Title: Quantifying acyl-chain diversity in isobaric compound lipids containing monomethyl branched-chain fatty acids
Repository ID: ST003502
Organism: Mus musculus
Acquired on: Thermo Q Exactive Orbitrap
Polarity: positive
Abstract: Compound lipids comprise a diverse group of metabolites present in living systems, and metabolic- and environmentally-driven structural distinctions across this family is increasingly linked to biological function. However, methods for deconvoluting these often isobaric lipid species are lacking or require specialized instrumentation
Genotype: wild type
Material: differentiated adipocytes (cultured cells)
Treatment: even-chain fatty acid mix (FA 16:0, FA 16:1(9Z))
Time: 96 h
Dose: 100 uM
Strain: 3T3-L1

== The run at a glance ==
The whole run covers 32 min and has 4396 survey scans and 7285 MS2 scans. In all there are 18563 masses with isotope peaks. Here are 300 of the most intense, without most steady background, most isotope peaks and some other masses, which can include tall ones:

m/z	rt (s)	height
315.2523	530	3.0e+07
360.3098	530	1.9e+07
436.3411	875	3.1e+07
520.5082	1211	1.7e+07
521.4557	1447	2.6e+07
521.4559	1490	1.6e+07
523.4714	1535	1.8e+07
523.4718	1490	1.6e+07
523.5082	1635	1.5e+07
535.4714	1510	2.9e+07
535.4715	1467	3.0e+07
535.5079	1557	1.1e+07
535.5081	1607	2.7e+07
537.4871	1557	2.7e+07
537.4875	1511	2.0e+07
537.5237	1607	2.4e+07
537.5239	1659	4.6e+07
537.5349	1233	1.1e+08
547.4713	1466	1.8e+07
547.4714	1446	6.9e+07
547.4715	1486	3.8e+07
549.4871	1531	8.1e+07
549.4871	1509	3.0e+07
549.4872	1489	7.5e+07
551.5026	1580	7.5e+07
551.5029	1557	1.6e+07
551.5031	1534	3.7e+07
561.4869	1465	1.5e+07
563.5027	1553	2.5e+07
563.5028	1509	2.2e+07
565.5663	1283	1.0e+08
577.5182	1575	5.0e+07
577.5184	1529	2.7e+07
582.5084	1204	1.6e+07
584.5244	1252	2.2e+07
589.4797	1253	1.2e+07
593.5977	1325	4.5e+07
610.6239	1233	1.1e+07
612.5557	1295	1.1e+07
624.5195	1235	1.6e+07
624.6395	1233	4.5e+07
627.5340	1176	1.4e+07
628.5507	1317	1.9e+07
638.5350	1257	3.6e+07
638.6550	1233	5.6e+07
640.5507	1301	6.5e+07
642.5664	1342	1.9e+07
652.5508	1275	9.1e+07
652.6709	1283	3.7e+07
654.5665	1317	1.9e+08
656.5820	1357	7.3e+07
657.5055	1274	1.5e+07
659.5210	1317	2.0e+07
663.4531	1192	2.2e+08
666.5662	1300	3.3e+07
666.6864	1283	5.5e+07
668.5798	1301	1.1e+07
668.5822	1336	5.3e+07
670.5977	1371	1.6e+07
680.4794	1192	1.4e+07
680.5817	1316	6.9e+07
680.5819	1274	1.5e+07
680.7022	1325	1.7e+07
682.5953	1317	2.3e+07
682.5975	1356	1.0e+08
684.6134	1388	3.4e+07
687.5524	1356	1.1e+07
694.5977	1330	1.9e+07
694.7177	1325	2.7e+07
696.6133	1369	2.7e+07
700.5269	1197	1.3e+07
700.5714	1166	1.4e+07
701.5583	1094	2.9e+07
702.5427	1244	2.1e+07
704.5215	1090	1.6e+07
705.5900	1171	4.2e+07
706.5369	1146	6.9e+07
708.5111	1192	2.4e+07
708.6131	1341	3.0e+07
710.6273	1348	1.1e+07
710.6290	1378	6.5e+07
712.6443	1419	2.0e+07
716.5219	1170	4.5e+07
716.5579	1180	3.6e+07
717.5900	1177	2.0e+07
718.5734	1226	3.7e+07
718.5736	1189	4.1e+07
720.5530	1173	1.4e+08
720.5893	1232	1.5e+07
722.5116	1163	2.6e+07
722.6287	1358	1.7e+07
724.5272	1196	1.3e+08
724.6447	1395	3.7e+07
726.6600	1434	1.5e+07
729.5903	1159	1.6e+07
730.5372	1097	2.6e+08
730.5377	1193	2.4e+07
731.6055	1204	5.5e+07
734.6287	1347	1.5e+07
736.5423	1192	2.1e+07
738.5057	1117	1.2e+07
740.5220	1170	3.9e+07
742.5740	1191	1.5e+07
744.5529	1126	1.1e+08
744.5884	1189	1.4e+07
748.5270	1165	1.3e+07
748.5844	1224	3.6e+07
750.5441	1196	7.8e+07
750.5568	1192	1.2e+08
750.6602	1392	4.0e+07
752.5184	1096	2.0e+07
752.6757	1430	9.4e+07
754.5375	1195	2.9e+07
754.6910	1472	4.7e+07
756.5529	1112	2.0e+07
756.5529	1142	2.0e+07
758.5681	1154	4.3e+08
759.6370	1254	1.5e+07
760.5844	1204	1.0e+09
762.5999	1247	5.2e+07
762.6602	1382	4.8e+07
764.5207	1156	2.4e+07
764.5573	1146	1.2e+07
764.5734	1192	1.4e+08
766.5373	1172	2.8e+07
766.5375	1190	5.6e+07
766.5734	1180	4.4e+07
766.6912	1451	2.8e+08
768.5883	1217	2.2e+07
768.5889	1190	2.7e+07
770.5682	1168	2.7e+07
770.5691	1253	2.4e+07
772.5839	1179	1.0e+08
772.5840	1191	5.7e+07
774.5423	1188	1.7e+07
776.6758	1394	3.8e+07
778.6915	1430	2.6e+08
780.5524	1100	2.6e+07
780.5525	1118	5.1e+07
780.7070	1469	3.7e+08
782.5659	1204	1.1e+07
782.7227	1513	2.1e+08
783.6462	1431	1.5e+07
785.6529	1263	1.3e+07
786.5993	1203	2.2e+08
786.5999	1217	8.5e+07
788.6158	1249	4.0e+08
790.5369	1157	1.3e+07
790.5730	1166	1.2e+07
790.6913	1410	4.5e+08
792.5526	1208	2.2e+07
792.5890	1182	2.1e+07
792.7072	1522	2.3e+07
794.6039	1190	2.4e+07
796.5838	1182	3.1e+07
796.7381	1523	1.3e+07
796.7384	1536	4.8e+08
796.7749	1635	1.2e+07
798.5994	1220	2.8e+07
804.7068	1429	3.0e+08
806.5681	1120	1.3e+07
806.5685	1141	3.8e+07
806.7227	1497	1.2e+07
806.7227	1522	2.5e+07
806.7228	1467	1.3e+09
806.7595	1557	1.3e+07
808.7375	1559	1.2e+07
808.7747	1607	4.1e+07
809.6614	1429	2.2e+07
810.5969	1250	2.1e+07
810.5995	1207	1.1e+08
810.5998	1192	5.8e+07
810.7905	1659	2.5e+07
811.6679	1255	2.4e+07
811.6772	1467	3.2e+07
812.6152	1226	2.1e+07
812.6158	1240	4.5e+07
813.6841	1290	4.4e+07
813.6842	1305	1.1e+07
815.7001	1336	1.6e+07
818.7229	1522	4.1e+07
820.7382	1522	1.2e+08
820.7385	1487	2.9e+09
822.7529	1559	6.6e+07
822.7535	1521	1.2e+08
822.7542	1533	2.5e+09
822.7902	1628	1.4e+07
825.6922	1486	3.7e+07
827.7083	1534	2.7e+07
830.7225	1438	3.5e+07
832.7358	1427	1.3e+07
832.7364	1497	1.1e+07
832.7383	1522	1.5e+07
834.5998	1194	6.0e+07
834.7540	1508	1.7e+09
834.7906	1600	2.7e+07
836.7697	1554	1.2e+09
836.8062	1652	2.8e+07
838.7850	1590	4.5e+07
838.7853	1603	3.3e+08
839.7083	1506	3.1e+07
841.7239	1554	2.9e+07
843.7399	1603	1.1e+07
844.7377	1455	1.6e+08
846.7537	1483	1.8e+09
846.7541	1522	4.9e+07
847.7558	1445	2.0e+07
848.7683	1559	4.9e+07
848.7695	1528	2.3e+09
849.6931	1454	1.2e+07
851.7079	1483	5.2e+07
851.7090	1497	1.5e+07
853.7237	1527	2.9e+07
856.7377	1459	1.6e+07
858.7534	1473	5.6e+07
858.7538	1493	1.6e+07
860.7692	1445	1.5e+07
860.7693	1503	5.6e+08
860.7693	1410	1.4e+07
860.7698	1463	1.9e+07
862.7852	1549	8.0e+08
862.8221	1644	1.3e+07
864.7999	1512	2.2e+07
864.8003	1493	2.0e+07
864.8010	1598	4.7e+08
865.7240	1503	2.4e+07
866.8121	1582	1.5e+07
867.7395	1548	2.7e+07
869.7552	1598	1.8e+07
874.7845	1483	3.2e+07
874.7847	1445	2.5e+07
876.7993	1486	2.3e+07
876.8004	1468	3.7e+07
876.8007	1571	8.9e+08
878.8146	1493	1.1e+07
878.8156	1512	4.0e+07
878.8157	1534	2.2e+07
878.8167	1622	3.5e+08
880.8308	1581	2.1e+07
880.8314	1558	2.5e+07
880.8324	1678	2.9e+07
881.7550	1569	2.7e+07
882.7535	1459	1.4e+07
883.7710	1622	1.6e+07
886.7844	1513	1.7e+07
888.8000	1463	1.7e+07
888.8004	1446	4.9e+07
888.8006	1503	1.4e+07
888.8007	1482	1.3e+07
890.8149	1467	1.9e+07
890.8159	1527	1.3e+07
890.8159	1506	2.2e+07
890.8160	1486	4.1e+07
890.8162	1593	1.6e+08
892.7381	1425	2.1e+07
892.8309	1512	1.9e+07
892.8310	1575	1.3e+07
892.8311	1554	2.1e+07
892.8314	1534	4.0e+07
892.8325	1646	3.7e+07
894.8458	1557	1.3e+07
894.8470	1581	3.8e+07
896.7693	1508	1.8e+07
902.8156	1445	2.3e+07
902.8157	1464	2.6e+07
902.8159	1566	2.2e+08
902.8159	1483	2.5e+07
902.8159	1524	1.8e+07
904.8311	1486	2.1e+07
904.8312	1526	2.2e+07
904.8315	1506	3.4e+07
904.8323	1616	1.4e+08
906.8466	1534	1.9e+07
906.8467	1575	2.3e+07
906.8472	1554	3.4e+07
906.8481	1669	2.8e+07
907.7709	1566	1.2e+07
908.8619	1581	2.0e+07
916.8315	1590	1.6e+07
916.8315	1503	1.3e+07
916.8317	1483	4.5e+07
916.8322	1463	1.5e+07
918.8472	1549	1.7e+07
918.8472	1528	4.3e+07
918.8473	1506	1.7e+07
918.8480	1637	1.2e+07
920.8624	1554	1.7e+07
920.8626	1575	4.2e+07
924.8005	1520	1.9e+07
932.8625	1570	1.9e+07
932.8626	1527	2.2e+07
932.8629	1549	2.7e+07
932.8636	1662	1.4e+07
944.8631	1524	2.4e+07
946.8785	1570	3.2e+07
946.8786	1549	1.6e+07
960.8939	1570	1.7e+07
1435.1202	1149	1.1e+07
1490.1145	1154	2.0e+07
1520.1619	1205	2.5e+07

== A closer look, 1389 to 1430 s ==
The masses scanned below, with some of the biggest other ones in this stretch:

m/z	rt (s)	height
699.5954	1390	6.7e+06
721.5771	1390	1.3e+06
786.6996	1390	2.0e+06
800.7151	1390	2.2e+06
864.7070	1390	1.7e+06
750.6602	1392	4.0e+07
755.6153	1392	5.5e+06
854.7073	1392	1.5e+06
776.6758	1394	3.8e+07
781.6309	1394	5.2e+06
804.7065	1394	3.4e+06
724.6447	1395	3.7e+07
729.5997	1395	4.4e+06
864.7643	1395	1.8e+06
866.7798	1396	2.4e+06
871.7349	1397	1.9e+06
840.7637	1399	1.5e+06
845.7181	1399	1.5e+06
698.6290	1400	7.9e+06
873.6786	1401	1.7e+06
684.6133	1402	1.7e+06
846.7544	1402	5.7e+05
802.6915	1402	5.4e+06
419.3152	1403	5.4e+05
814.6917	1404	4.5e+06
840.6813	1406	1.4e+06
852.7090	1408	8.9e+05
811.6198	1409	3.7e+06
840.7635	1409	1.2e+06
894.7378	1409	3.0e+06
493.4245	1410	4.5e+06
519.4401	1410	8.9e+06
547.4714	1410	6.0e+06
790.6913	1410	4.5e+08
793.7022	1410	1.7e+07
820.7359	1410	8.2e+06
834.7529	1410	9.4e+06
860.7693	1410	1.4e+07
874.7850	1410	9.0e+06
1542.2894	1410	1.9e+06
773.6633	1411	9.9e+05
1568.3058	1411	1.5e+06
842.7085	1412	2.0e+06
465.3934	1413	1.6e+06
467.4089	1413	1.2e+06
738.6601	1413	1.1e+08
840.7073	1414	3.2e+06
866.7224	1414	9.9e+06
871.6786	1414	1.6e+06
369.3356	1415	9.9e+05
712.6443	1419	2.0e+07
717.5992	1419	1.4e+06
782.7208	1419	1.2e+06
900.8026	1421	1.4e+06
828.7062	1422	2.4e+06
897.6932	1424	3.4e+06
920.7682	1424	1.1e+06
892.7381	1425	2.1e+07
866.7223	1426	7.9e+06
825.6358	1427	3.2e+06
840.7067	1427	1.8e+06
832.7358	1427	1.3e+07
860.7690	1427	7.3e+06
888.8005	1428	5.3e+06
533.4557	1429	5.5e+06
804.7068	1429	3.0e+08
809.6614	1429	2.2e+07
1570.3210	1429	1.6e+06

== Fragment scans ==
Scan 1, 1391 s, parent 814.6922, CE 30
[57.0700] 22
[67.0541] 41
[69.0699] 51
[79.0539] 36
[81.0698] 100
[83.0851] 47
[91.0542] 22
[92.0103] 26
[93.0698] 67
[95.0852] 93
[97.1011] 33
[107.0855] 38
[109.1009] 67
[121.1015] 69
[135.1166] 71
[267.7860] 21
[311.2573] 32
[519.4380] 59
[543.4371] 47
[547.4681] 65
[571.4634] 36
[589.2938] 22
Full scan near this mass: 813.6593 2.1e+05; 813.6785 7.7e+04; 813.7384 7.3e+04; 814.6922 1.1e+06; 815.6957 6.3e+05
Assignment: Assigned product ions: 135.1166 C10H15+, 121.1015 C9H13+, 109.1009 C8H13+, 95.0852 C7H11+, 93.0698 C7H9+, 81.0698 C6H9+. Best ion formula, uncertain: C51H92NO6+.

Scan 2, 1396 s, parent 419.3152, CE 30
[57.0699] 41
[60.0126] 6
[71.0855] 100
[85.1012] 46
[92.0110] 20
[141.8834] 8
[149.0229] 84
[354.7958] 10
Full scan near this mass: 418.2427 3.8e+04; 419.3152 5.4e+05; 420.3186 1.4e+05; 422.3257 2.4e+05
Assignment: Fragment formulas: 149.0229 C8H5O3+, 85.1012 C6H13+, 71.0855 C5H11+, 57.0699 C4H9+. Ion formula C26H43O4+; adduct and structure open. (p = 1.00) Likely class: Benzene and substituted derivatives.

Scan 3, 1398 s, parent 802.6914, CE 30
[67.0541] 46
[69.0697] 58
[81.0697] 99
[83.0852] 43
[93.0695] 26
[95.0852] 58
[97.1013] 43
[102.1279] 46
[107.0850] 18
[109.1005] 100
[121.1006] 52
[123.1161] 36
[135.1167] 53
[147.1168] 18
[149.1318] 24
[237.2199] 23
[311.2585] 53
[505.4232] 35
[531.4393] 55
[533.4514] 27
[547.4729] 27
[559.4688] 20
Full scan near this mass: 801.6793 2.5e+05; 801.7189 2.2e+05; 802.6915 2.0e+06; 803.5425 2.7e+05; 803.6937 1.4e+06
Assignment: Fragment formulas: 109.1005 C8H13+, 81.0697 C6H9+, 69.0697 C5H9+. Ion formula C50H92NO6+; adduct and structure open. (p = 0.99) Likely class: Glycerolipids.

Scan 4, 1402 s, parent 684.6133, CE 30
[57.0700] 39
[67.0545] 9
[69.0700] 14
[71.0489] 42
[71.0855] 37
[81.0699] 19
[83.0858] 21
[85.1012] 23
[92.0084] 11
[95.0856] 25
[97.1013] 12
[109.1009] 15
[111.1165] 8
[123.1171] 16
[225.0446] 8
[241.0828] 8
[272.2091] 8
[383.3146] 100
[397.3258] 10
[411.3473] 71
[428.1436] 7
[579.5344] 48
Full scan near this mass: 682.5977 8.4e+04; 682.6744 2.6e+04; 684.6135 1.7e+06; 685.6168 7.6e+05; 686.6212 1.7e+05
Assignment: Fragment formulas: 579.5344 C37H71O4+, 411.3473 C25H47O4+, 383.3146 C23H43O4+, 71.0855 C5H11+, 71.0489 C4H7O+, 57.0700 C4H9+. Likely formula C41H78O6 ([M+NH4]+, ion C41H82NO6+). (p = 0.98) Likely class: Glycerolipids.

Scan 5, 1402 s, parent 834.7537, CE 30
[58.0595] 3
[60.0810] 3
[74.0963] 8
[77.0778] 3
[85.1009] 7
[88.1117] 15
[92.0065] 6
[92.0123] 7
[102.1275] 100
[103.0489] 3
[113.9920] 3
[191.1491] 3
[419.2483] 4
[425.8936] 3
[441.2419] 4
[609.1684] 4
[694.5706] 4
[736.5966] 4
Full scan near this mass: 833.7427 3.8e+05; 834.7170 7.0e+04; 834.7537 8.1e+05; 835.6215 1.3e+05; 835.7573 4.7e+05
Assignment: Best ion formula, uncertain: C52H100NO6+. (p = 0.73)

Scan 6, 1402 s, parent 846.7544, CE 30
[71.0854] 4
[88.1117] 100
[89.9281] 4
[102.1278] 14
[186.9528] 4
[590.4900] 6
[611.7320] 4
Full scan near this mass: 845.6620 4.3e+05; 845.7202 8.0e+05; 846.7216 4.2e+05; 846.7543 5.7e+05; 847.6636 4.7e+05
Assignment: Best ion formula, uncertain: C53H100NO6+. (p = 0.84) The spectrum may be mixed.

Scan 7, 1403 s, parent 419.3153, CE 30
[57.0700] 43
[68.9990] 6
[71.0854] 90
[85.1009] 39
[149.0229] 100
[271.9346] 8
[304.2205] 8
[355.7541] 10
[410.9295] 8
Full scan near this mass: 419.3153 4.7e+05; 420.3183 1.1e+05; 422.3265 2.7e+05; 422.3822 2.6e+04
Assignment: Assigned ions: 149.0229 C8H5O3+, 71.0854 C5H11+. Ion formula C26H43O4+; adduct and structure open. (p = 1.00) Likely class: Benzene and substituted derivatives.

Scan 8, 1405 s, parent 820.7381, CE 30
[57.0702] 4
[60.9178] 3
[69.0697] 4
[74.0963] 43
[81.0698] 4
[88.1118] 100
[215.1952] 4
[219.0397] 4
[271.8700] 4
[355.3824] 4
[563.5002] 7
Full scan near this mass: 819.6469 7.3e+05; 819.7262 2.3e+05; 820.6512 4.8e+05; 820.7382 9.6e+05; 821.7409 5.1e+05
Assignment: Peaks explained: 563.5002 C36H67O4+, 69.0697 C5H9+. Best ion formula, uncertain: C51H98NO6+. (p = 0.86) Likely class: Glycerolipids.

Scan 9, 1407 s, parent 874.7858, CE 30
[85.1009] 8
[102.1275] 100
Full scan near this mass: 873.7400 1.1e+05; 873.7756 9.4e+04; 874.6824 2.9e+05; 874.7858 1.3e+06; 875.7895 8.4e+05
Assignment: Ion formula C55H104NO6+; adduct and structure open. (p = 0.91) Likely class: Glycerolipids.

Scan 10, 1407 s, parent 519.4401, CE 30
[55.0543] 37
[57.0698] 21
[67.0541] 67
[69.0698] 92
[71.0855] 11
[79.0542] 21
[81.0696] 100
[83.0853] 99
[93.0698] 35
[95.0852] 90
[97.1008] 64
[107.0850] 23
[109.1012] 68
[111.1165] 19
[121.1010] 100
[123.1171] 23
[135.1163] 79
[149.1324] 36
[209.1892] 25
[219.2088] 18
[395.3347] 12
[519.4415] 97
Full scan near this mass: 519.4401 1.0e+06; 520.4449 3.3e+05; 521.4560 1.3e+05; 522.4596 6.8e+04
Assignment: Assigned product ions: 121.1010 C9H13+, 83.0853 C6H11+, 81.0696 C6H9+, 69.0698 C5H9+. Ion formula C33H59O4+; adduct and structure open. (p = 0.93) Likely class: Glycerolipids. Possibly formed in the source.

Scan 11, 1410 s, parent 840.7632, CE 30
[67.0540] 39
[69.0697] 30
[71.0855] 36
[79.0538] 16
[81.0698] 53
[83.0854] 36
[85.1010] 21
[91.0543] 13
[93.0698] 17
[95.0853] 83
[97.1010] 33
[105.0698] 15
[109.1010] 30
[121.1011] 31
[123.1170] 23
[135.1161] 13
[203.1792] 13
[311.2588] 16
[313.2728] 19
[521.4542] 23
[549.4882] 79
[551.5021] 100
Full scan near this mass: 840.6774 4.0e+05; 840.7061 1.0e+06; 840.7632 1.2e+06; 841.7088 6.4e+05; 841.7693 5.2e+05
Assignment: Fragments: 551.5021 C35H67O4+, 95.0853 C7H11+, 81.0698 C6H9+. Best ion formula, uncertain: C51H102NO7+.

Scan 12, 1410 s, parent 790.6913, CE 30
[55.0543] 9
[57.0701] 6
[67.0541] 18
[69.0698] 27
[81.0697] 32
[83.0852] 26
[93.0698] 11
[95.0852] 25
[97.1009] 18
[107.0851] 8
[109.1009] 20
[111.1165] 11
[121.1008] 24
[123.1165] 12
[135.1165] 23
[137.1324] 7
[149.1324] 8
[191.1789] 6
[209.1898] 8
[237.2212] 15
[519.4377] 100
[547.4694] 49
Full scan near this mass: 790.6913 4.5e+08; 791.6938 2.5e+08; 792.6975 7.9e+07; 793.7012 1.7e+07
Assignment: Assigned product ions: 547.4694 C35H63O4+, 519.4377 C33H59O4+, 81.0697 C6H9+, 69.0698 C5H9+. Level 3: TG 46:3 | C49H88O6 | [M+NH4]+. Only the total of carbons and double bonds is known.

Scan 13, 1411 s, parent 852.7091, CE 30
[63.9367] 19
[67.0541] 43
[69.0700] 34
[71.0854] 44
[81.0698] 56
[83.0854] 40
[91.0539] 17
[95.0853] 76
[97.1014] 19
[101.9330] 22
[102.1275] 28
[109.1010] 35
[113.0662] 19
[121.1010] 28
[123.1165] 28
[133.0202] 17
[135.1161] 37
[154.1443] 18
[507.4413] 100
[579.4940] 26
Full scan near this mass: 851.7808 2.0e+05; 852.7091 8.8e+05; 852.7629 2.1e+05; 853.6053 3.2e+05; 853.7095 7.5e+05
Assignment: Ion formula C54H94NO6+; adduct and structure open. (p = 0.96) Likely class: Glycerolipids.

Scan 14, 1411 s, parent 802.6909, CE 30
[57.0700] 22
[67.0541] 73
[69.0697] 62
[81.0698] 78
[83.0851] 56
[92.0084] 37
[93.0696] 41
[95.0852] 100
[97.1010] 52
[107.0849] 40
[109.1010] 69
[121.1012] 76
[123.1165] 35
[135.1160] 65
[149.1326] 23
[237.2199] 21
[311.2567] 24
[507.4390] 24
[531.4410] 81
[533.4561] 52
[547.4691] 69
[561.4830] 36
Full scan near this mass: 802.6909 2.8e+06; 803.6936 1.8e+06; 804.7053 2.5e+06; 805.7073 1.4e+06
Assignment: Fragments: 531.4410 C34H59O4+, 95.0852 C7H11+. Lipid: TG 47:4 (C50H88O6, [M+NH4]+).

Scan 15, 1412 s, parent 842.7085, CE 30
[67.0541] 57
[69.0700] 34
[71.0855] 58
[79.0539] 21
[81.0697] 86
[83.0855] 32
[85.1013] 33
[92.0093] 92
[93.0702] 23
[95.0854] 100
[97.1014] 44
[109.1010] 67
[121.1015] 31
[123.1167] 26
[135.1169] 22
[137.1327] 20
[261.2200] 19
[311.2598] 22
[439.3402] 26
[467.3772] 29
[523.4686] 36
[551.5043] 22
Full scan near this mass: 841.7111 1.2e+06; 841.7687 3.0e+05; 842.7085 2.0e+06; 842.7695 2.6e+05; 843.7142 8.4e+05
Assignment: Small ions: 109.1010 C8H13+, 95.0854 C7H11+, 81.0697 C6H9+, 71.0855 C5H11+, 67.0541 C5H7+.

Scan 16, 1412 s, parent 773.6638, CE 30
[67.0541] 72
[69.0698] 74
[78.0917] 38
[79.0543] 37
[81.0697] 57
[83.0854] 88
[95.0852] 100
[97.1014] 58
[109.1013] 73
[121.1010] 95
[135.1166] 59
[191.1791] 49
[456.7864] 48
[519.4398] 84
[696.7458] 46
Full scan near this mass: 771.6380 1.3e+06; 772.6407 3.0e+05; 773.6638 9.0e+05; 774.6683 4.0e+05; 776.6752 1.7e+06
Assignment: Appears at about the same time as scan 12, and the two masses fit one molecule, C49H88O6, as [M+NH4]+ there and [M+H]+ here. The ion is then C49H89O6+.

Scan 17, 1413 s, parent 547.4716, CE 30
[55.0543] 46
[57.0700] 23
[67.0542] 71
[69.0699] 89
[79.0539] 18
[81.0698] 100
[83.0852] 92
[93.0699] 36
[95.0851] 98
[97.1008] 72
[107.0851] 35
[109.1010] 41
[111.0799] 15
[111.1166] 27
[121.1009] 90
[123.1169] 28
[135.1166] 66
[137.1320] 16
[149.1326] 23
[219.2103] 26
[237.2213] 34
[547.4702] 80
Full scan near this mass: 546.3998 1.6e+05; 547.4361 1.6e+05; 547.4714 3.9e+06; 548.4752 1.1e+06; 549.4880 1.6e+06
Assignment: Fragments: 95.0851 C7H11+, 81.0698 C6H9+. Ion formula C35H63O4+; adduct and structure open. (p = 0.99) Likely class: Glycerolipids.

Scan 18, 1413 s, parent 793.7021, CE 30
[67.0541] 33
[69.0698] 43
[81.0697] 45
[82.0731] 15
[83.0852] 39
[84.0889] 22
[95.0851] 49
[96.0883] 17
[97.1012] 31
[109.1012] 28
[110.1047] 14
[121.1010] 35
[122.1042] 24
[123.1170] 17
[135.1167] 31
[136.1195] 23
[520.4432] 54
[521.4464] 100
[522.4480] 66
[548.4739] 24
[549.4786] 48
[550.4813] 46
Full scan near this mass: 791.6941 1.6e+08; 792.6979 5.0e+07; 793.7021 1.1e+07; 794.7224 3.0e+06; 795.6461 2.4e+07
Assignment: Ion formula C48H93N2O6+; adduct and structure open. This ion alone may not settle the call. (p = 0.98)

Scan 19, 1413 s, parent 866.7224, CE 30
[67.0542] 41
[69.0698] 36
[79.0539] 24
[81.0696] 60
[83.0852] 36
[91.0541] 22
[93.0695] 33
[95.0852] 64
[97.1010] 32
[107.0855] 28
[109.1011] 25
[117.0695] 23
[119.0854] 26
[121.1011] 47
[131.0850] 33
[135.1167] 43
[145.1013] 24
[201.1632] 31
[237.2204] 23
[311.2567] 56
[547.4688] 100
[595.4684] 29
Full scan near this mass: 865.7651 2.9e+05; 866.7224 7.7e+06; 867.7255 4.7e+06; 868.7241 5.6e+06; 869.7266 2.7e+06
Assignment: triacylglycerol; TG 52:7; C55H92O6; [M+NH4]+.

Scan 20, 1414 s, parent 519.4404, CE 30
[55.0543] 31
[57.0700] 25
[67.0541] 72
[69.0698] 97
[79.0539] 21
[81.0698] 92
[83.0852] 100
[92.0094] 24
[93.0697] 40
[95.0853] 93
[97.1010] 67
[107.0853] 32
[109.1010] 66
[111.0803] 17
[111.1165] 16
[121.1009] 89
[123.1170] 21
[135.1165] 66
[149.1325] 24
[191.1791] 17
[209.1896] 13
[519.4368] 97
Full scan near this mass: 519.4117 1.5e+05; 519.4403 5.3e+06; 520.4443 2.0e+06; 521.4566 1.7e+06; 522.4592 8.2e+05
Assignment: Assigned ions: 121.1009 C9H13+, 95.0853 C7H11+, 83.0852 C6H11+, 81.0698 C6H9+, 69.0698 C5H9+, 67.0541 C5H7+. Ion formula C33H59O4+; adduct and structure open. (p = 0.93) Likely class: Glycerolipids. Possibly formed in the source.

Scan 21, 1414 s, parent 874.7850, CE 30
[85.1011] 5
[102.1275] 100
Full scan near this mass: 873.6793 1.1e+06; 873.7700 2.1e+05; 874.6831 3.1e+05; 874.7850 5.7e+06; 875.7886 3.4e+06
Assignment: Ion formula C55H104NO6+; adduct and structure open. (p = 0.91) Likely class: Glycerolipids.

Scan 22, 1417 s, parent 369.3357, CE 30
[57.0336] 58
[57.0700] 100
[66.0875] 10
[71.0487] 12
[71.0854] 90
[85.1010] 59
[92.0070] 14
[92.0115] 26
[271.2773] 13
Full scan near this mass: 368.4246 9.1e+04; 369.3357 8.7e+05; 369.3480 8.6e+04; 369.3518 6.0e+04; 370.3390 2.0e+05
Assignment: Peaks explained: 85.1010 C6H13+, 71.0854 C5H11+, 57.0700 C4H9+. Ion formula C23H45O3+; adduct and structure open. (p = 0.98)

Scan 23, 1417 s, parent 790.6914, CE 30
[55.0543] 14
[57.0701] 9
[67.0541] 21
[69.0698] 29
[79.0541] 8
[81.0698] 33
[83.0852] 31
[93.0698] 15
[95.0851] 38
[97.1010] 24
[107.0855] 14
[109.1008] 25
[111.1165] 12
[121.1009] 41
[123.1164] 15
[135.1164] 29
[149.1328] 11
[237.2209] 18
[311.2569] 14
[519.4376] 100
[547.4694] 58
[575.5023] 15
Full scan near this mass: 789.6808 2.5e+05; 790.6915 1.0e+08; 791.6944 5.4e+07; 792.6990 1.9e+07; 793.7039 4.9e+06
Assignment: Fragments: 547.4694 C35H63O4+, 519.4376 C33H59O4+, 121.1009 C9H13+, 95.0851 C7H11+, 83.0852 C6H11+, 81.0698 C6H9+. [M+NH4]+ of TG 46:3, C49H88O6 (rule-based lipid annotation). Sum composition; the individual chains are not resolved.

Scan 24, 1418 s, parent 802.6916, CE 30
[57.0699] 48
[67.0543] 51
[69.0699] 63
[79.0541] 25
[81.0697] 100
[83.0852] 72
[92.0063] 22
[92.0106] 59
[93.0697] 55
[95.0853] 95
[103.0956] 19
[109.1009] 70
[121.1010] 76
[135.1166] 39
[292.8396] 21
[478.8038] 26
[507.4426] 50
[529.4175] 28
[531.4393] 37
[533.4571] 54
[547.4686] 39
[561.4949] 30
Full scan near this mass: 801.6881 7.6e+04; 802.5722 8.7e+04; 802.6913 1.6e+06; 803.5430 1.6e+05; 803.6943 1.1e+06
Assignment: Fragments: 121.1010 C9H13+, 95.0853 C7H11+, 83.0852 C6H11+, 81.0697 C6H9+. Ion formula C50H92NO6+; adduct and structure open. (p = 0.99) Likely class: Glycerolipids.

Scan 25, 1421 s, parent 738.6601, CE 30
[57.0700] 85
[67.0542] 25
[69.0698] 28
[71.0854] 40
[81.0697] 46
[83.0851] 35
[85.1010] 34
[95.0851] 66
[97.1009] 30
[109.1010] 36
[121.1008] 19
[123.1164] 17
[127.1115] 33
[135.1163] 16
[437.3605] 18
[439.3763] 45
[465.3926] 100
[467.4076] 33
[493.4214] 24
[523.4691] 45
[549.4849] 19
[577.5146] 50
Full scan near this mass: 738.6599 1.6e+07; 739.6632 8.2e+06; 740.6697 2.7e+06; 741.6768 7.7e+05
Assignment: Peaks explained: 465.3926 C29H53O4+, 95.0851 C7H11+, 81.0697 C6H9+, 57.0700 C4H9+. triacylglycerol; TG 42:1; C45H84O6; [M+NH4]+.

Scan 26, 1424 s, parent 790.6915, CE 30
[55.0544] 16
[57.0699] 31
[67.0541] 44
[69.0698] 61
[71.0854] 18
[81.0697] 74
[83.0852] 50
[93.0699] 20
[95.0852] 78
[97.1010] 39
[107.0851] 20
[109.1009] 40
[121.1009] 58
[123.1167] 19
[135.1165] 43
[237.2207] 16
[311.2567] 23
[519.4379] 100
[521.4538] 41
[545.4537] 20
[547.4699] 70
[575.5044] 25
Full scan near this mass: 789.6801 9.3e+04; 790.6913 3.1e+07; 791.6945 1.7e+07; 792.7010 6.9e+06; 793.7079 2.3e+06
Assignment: triacylglycerol; TG 46:3; C49H88O6; [M+NH4]+. Only the total of carbons and double bonds is known.

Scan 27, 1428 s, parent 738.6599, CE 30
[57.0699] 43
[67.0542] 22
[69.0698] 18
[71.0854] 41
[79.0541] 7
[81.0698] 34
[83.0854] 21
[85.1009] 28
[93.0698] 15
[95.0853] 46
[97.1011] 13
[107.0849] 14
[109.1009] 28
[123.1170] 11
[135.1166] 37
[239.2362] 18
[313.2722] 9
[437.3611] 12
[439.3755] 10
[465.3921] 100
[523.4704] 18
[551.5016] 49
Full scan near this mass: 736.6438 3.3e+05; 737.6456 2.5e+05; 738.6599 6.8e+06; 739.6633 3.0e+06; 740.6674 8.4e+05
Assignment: Assigned product ions: 551.5016 C35H67O4+, 465.3921 C29H53O4+, 95.0853 C7H11+. Level 3: TG 42:1 | C45H84O6 | [M+NH4]+. Sum composition; the individual chains are not resolved.

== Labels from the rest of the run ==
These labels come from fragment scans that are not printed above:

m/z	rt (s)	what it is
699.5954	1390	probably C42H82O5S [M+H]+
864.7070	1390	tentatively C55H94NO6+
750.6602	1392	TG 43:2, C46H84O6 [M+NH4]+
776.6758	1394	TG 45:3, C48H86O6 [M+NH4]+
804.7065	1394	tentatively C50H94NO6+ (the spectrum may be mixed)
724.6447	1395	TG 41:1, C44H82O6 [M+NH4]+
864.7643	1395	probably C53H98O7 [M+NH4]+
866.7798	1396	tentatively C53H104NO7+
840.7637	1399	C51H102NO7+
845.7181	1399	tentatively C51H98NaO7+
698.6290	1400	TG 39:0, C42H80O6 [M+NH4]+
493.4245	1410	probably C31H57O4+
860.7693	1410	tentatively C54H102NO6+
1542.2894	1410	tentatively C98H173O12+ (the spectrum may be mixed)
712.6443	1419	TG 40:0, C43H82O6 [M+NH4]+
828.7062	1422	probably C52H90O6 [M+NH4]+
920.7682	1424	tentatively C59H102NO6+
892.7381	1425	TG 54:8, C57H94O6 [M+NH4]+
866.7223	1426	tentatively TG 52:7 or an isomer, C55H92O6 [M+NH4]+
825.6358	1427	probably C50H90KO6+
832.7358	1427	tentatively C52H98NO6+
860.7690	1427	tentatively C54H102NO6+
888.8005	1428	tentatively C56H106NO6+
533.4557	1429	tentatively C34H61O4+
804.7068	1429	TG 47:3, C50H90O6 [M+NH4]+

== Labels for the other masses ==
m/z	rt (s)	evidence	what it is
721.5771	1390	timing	probably [M+Na]+ of the molecule that gives 699.5954 (C42H82O5S)
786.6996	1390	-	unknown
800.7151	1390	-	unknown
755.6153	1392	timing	probably [M+Na]+ of the molecule that gives 750.6602 (TG 43:2)
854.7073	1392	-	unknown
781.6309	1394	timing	probably [M+Na]+ of the molecule that gives 776.6758 (TG 45:3)
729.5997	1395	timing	probably [M+Na]+ of the molecule that gives 724.6447 (TG 41:1)
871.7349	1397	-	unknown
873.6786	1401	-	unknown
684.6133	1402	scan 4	probably C41H78O6 [M+NH4]+
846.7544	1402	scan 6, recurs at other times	tentatively C53H100NO6+ (the spectrum may be mixed) (perhaps background, or a peak's tail)
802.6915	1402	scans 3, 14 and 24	TG 47:4, C50H88O6 [M+NH4]+
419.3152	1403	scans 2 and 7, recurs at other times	C26H43O4+ (perhaps background, or a peak's tail)
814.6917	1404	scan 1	tentatively C51H92NO6+
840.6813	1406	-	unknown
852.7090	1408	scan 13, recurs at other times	C54H94NO6+ (perhaps background, or a peak's tail)
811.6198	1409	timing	probably [M+K]+ of the molecule that gives 790.6913 (TG 46:3)
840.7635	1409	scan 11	tentatively C51H102NO7+
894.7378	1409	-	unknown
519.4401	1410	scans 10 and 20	C33H59O4+
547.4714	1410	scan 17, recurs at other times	C35H63O4+ (perhaps background, or a peak's tail)
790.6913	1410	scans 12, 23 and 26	TG 46:3, C49H88O6 [M+NH4]+
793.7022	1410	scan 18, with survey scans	probably an isotope peak of 790.6913, and not the ion that its scan alone suggests
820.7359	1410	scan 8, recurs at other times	tentatively C51H98NO6+ (perhaps background, or a peak's tail)
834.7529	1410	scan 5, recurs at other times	tentatively C52H100NO6+ (perhaps background, or a peak's tail)
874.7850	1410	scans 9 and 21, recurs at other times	C55H104NO6+ (perhaps background, or a peak's tail)
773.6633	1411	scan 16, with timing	probably [M+H]+ of the molecule that gives 790.6913 (TG 46:3)
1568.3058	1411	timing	probably [2M+Na]+ of the molecule that gives 790.6913 (TG 46:3)
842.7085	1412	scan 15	unknown
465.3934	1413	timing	probably an in-source fragment of the molecule that gives 738.6601 (TG 42:1)
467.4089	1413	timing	probably an in-source fragment of the molecule that gives 738.6601 (TG 42:1)
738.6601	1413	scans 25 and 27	TG 42:1, C45H84O6 [M+NH4]+
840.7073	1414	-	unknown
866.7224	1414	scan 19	TG 52:7, C55H92O6 [M+NH4]+
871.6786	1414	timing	probably [M+Na]+ of the molecule that gives 866.7224 (TG 52:7)
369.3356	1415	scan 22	C23H45O3+
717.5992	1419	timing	probably [M+Na]+ of the molecule that gives 712.6443 (TG 40:0)
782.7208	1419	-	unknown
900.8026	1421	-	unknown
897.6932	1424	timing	probably [M+Na]+ of the molecule that gives 892.7381 (TG 54:8)
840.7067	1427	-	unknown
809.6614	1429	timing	probably [M+Na]+ of the molecule that gives 804.7068 (TG 47:3)
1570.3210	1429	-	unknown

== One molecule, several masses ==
- At 1390 s, 2 masses probably come from one molecule, C42H82O5S: 699.5954 [M+H]+ and 721.5771 [M+Na]+.
- At 1392 s, 2 masses probably come from one molecule, TG 43:2 (C46H84O6): 750.6602 [M+NH4]+ and 755.6153 [M+Na]+.
- At 1394 s, 2 masses probably come from one molecule, TG 45:3 (C48H86O6): 776.6758 [M+NH4]+ and 781.6309 [M+Na]+.
- At 1395 s, 2 masses probably come from one molecule, TG 41:1 (C44H82O6): 724.6447 [M+NH4]+ and 729.5997 [M+Na]+.
- At 1410 s, 4 masses probably come from one molecule, TG 46:3 (C49H88O6): 790.6913 [M+NH4]+, 773.6633 [M+H]+, 811.6198 [M+K]+ and 1568.3058 [2M+Na]+.
- At 1413 s, 3 masses probably come from one molecule, TG 42:1 (C45H84O6): 738.6601 [M+NH4]+, 465.3934 fragment and 467.4089 fragment.
- At 1414 s, 2 masses probably come from one molecule, TG 52:7 (C55H92O6): 866.7224 [M+NH4]+ and 871.6786 [M+Na]+.
- At 1419 s, 2 masses probably come from one molecule, TG 40:0 (C43H82O6): 712.6443 [M+NH4]+ and 717.5992 [M+Na]+.
- At 1425 s, 2 masses probably come from one molecule, TG 54:8 (C57H94O6): 892.7381 [M+NH4]+ and 897.6932 [M+Na]+.
- At 1429 s, 2 masses probably come from one molecule, TG 47:3 (C50H90O6): 804.7068 [M+NH4]+ and 809.6614 [M+Na]+.